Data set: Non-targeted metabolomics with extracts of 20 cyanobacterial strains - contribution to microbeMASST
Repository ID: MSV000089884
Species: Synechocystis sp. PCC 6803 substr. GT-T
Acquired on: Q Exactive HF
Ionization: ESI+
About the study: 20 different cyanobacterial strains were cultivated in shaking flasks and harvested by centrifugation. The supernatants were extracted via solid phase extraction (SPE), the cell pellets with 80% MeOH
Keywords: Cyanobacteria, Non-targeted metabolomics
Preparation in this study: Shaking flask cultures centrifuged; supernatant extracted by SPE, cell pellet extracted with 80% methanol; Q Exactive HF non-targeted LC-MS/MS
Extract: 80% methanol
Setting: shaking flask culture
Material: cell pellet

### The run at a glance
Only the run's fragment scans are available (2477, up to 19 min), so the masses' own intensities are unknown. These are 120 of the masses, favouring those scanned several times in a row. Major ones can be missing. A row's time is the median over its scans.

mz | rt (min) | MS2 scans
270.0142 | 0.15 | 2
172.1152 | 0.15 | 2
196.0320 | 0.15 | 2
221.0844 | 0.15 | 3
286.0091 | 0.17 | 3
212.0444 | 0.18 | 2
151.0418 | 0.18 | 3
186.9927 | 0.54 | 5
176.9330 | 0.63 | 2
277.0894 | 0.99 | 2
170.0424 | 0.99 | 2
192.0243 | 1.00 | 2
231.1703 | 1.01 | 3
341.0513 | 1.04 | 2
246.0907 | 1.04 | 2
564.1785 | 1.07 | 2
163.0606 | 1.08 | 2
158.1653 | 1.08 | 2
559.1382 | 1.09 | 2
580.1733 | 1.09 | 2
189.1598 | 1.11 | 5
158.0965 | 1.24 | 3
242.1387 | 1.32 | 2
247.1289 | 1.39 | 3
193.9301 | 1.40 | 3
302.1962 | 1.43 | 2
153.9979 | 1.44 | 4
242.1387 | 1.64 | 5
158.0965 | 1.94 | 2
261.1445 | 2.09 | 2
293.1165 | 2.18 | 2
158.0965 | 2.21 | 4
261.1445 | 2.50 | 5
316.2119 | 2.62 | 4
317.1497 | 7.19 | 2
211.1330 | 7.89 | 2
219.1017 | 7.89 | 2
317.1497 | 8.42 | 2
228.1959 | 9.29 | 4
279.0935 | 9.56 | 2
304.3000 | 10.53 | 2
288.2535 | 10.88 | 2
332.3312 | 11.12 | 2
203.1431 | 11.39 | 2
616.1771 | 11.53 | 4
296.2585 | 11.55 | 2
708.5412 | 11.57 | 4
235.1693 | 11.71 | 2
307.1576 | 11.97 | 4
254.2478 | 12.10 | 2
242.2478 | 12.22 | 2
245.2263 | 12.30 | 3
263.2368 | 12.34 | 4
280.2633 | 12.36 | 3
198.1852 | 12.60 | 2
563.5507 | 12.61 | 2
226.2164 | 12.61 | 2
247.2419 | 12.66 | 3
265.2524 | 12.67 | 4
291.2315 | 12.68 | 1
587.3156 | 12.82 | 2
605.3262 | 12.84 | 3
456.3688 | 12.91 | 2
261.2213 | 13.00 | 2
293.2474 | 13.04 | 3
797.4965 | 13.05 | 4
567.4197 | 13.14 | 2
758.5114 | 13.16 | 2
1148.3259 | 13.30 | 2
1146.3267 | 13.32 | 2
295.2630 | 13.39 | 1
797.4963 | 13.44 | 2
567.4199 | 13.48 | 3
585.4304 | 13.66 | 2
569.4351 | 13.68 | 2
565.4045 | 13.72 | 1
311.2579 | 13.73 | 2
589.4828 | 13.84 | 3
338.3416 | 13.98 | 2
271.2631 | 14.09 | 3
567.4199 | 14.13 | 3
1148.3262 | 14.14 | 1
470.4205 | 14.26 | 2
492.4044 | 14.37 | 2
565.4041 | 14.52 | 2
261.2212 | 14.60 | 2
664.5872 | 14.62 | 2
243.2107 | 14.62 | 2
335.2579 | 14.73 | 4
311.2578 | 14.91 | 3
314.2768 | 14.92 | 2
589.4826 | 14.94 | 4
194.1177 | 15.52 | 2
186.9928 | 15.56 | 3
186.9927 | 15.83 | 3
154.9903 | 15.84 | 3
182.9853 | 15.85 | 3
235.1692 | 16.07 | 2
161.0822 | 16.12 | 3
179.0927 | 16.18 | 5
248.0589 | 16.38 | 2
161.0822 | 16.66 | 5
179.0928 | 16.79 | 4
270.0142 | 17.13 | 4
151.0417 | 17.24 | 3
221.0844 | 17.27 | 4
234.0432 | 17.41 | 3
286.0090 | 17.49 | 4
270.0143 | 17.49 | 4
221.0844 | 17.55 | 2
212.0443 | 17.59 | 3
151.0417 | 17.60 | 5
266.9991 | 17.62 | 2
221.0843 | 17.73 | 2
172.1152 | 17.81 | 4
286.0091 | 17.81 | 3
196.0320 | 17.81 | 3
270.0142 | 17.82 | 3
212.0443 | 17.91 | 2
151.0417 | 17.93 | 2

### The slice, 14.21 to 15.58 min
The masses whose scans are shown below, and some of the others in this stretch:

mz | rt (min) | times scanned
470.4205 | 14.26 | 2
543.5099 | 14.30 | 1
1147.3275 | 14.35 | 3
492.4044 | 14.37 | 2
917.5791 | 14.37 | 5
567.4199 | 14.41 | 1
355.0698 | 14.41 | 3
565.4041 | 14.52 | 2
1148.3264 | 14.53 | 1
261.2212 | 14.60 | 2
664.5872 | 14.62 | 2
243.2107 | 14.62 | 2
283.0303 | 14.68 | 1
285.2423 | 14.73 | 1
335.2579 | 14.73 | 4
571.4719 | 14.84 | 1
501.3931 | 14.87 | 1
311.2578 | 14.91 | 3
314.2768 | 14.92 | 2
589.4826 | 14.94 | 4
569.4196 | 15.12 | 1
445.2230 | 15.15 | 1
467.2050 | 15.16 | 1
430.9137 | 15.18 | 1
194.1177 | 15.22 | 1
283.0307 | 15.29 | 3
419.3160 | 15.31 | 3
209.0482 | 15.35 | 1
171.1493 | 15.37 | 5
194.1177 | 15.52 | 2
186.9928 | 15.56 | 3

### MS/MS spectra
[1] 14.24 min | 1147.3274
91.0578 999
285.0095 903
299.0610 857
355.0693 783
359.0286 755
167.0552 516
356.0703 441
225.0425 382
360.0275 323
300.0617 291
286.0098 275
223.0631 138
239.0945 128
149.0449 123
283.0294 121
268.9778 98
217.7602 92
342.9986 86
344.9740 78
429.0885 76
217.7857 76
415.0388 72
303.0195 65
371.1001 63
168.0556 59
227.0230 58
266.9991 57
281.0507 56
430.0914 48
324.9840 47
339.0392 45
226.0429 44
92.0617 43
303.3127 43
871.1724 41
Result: Likely siloxane background ion.

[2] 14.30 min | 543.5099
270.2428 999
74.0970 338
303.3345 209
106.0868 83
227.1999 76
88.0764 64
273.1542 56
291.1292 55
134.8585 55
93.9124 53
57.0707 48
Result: Likely formula C32H63NO4 ([M+NH4]+, ion C32H67N2O4+).
Candidates for C32H63NO4 [M+NH4]+, with the chance of each: CCCCCCCCCCCCCCCC(=O)OCCN(CCO)C(=O)CCCCCCCCCCC (in silico): 0.20; other: 0.80
Peaks: 57.0707 = C4H9+; 74.0970 = C4H12N+; 88.0764 = C4H10NO+; 106.0868 = C4H12NO2+; 270.2428 = C16H32NO2+

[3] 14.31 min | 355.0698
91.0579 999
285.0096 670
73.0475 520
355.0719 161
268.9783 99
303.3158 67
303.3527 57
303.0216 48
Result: Likely siloxane background ion.

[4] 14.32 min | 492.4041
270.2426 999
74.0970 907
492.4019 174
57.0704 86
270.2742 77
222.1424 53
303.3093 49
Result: Likely formula C28H55NO4 ([M+Na]+, ion C28H55NNaO4+). This ion alone may not settle the call.
Peaks: 57.0704 = C4H9+; 74.0970 = C4H12N+; 270.2426 = C16H32NO2+; 492.4019 = C28H55NNaO4+ precursor

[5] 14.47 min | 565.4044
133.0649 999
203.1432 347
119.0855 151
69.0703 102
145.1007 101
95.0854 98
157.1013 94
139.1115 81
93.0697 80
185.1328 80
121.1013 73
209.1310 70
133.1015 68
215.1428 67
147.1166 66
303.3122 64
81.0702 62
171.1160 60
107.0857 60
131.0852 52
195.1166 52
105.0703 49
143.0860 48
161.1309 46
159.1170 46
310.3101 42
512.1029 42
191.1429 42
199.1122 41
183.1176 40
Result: Likely Canthaxanthin (Euglenanone), CC(C=CC=C(C)C=CC1=C(C)C(=O)CCC1(C)C)=CC=CC=C(C)C=CC=C(C)C=CC1=C(C)C(=O)CCC1(C)C (C40H52O2, [M+H]+).
Candidates for C40H52O2 [M+H]+, with the chance of each: Canthaxanthin (Euglenanone), CC(C=CC=C(C)C=CC1=C(C)C(=O)CCC1(C)C)=CC=CC=C(C)C=CC=C(C)C=CC1=C(C)C(=O)CCC1(C)C: 0.72; CC(C=CC=C(C)C=CC1=CC(=O)C(C)CC1(C)C)=CC=CC=C(C)C=CC=C(C)C=CC1=C(C)C(=O)CCC1(C)C: 0.05; CC(C=CC=C(C)C=CC1=C(C)C(=O)CCC1(C)C)=CC=CC=C(C)C=CC=C(C)C=CC1C=C(C)C(=O)CC1(C)C: 0.03; other: 0.20
Peaks: 69.0703 = C5H9+; 81.0702 = C6H9+; 93.0697 = C7H9+; 95.0854 = C7H11+; 105.0703 = C8H9+; 107.0857 = C8H11+; 119.0855 = C9H11+; 121.1013 = C9H13+; 131.0852 = C10H11+; 133.0649 = C9H9O+; 133.1015 = C10H13+; 139.1115 = C9H15O+; 143.0860 = C11H11+; 145.1007 = C11H13+; 147.1166 = C11H15+; 157.1013 = C12H13+; 159.1170 = C12H15+; 183.1176 = C14H15+; 185.1328 = C14H17+; 191.1429 = C13H19O+; 195.1166 = C15H15+; 199.1122 = C14H15O+; 203.1432 = C14H19O+; 215.1428 = C15H19O+

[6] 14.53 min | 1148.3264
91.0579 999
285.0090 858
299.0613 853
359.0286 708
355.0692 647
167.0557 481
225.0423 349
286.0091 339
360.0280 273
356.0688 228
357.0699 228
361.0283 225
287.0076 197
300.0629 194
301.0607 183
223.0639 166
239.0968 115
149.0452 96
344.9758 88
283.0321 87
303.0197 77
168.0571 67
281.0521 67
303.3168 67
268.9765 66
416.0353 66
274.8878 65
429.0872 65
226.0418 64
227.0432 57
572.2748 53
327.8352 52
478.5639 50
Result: Likely siloxane background ion.

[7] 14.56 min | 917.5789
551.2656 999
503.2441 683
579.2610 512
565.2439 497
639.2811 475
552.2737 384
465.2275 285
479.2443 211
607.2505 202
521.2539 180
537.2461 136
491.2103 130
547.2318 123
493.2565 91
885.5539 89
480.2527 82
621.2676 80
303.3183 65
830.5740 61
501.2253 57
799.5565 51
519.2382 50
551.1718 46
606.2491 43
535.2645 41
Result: Ion formula probably C56H77N4O7+.
Candidates for C56H76N4O7 [M+H]+, with the chance of each: C=Cc1c(C)c2cc3nc(c4c5nc(cc6[nH]c(cc1[nH]2)c(C)c6CC)C(C)=C5C(=O)OC4(OC)C(=O)OC)C(CCC(=O)OCC=C(C)CCCC(C)CCCC(C)CCCC(C)C)C3C: 0.27; C=Cc1c2[nH]c(c1C)C=C1N=C(C(=C(O)C(=O)OC)C3=NC(=CC4=NC(=C2)C(C)=C4CC)C(C)=C3C(=O)OC)C(CCC(=O)OCC=C(C)CCCC(C)CCCC(C)CCCC(C)C)C1C: 0.04; other: 0.69
Peaks: 465.2275 = C28H33O6+; 519.2382 = C31H35O7+; 521.2539 = C31H37O7+; 547.2318 = C30H33N3O7+•; 551.2656 = C33H35N4O4+; 552.2737 = C30H38N3O7+; 579.2610 = C34H35N4O5+; 639.2811 = C36H39N4O7+; 799.5565 = C52H71N4O3+; 830.5740 = C55H76NO5+; 885.5539 = C55H73N4O6+

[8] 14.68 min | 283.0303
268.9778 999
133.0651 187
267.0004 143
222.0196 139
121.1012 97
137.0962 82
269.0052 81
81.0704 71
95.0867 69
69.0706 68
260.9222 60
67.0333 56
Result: Likely inorganic or metal-containing ion. This scan alone may not settle the call.

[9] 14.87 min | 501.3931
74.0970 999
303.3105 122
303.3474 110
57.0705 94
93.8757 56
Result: By mass alone: 74.0970 C4H12N+, 57.0705 C4H9+.

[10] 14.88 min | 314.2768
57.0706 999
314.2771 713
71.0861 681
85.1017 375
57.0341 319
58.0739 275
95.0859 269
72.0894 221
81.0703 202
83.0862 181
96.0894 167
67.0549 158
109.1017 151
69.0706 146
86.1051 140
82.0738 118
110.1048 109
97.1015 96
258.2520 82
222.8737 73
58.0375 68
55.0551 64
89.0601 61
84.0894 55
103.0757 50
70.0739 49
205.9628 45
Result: By mass alone: 109.1017 C8H13+, 97.1015 C7H13+, 95.0859 C7H11+, 89.0601 C4H9O2+, 85.1017 C6H13+, 83.0862 C6H11+, 81.0703 C6H9+, 71.0861 C5H11+, 69.0706 C5H9+, 67.0549 C5H7+, 57.0706 C4H9+, 57.0341 C3H5O+.

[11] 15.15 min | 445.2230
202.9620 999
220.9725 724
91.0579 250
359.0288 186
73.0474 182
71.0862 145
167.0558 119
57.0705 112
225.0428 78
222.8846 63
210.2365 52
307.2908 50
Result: Likely formula C20H38O7S ([M+Na]+, ion C20H38NaO7S+). Class: Fatty Acyls.
Peaks: 57.0705 = C4H9+; 71.0862 = C5H11+; 91.0579 = C4H11S+; 167.0558 = C5H11O6+; 202.9620 = C4H4NaO6S+; 220.9725 = C4H6NaO7S+; 225.0428 = C7H13O6S+

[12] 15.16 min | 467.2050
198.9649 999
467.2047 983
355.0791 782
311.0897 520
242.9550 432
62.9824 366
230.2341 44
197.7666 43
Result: Comes out with scan 11, and together they fit one molecule, C20H38O7S, as [M+Na]+ there and [M+2Na-H]+ here. Without that clue: Ranked ion formulas (unconfirmed): C22H36KO8+ 0.14.

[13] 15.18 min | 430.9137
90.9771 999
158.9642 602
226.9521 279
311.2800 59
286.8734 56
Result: Likely salt cluster ion.

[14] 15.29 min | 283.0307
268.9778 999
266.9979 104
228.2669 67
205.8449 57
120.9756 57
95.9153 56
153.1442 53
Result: Likely inorganic or metal-containing ion.

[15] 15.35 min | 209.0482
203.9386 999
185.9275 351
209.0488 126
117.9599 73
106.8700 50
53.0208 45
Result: Likely inorganic or metal-containing ion. This scan alone may not settle the call.

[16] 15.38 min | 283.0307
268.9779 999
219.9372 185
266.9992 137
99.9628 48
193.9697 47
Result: Likely inorganic or metal-containing ion.

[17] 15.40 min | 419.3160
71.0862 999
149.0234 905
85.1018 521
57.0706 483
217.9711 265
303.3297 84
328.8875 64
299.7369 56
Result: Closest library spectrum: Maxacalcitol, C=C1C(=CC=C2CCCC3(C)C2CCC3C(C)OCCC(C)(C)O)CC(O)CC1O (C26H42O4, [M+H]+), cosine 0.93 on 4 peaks; too weak to name it. Ranked ion formulas (unconfirmed): C26H43O4+ 0.78. The first would be C26H42O4 as [M+H]+. If C26H43O4+: assigned product ions: 149.0234 C8H5O3+, 85.1018 C6H13+, 71.0862 C5H11+, 57.0706 C4H9+.

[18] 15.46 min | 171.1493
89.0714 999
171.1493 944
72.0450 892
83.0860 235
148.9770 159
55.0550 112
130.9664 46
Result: Likely formula C9H18N2O ([M+H]+, ion C9H19N2O+).
Candidates for C9H18N2O [M+H]+, with the chance of each: 3-Cyclohexyl-1,1-dimethylurea, CN(C)C(=O)NC1CCCCC1: 0.28; other: 0.72
Peaks: 55.0550 = C4H7+; 72.0450 = C3H6NO+; 83.0860 = C6H11+; 89.0714 = C3H9N2O+; 171.1493 = C9H19N2O+ precursor

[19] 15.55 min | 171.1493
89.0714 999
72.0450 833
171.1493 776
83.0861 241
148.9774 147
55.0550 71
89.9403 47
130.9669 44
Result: Likely formula C9H18N2O ([M+H]+, ion C9H19N2O+).
Candidates for C9H18N2O [M+H]+, with the chance of each: 3-Cyclohexyl-1,1-dimethylurea, CN(C)C(=O)NC1CCCCC1: 0.28; other: 0.72
Peaks: 55.0550 = C4H7+; 72.0450 = C3H6NO+; 83.0861 = C6H11+; 89.0714 = C3H9N2O+; 171.1493 = C9H19N2O+ precursor

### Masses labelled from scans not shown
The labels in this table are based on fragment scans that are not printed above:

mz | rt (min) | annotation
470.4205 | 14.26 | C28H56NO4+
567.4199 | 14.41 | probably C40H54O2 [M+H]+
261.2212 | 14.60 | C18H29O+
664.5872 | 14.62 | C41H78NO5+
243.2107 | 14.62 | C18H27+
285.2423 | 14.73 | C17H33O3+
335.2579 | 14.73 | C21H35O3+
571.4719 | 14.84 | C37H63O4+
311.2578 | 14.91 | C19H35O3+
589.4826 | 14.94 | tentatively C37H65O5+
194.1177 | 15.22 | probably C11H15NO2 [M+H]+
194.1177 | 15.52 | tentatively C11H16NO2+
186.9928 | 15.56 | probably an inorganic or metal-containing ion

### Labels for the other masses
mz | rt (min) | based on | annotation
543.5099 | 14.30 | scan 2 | probably C32H63NO4 [M+NH4]+
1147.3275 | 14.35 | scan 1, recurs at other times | probably a siloxane background ion (perhaps background, or a peak's tail)
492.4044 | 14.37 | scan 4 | probably C28H55NO4 [M+Na]+
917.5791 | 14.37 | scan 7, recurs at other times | tentatively C56H77N4O7+ (perhaps background, or a peak's tail)
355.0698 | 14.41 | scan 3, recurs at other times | probably a siloxane background ion (perhaps background, or a peak's tail)
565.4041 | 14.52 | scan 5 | likely Canthaxanthin (Euglenanone), C40H52O2 [M+H]+
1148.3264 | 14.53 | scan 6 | probably a siloxane background ion
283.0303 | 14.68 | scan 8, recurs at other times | probably an inorganic or metal-containing ion (perhaps background, or a peak's tail)
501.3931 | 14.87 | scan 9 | unlabelled
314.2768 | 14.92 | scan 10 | unlabelled
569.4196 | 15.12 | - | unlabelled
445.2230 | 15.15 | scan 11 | probably C20H38O7S [M+Na]+
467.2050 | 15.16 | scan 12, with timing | probably [M+2Na-H]+ of the molecule that gives 445.2230 (C20H38O7S)
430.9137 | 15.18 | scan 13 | probably a salt cluster ion
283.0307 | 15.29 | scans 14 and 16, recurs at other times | probably an inorganic or metal-containing ion (perhaps background, or a peak's tail)
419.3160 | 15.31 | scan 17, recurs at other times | unlabelled (perhaps background, or a peak's tail)
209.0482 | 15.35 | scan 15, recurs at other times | probably an inorganic or metal-containing ion (perhaps background, or a peak's tail)
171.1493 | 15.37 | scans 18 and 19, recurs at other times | probably C9H18N2O [M+H]+ (perhaps background, or a peak's tail)

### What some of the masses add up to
- At 15.15 min, 2 masses probably come from one molecule, C20H38O7S: 445.2230 [M+Na]+ and 467.2050 [M+2Na-H]+.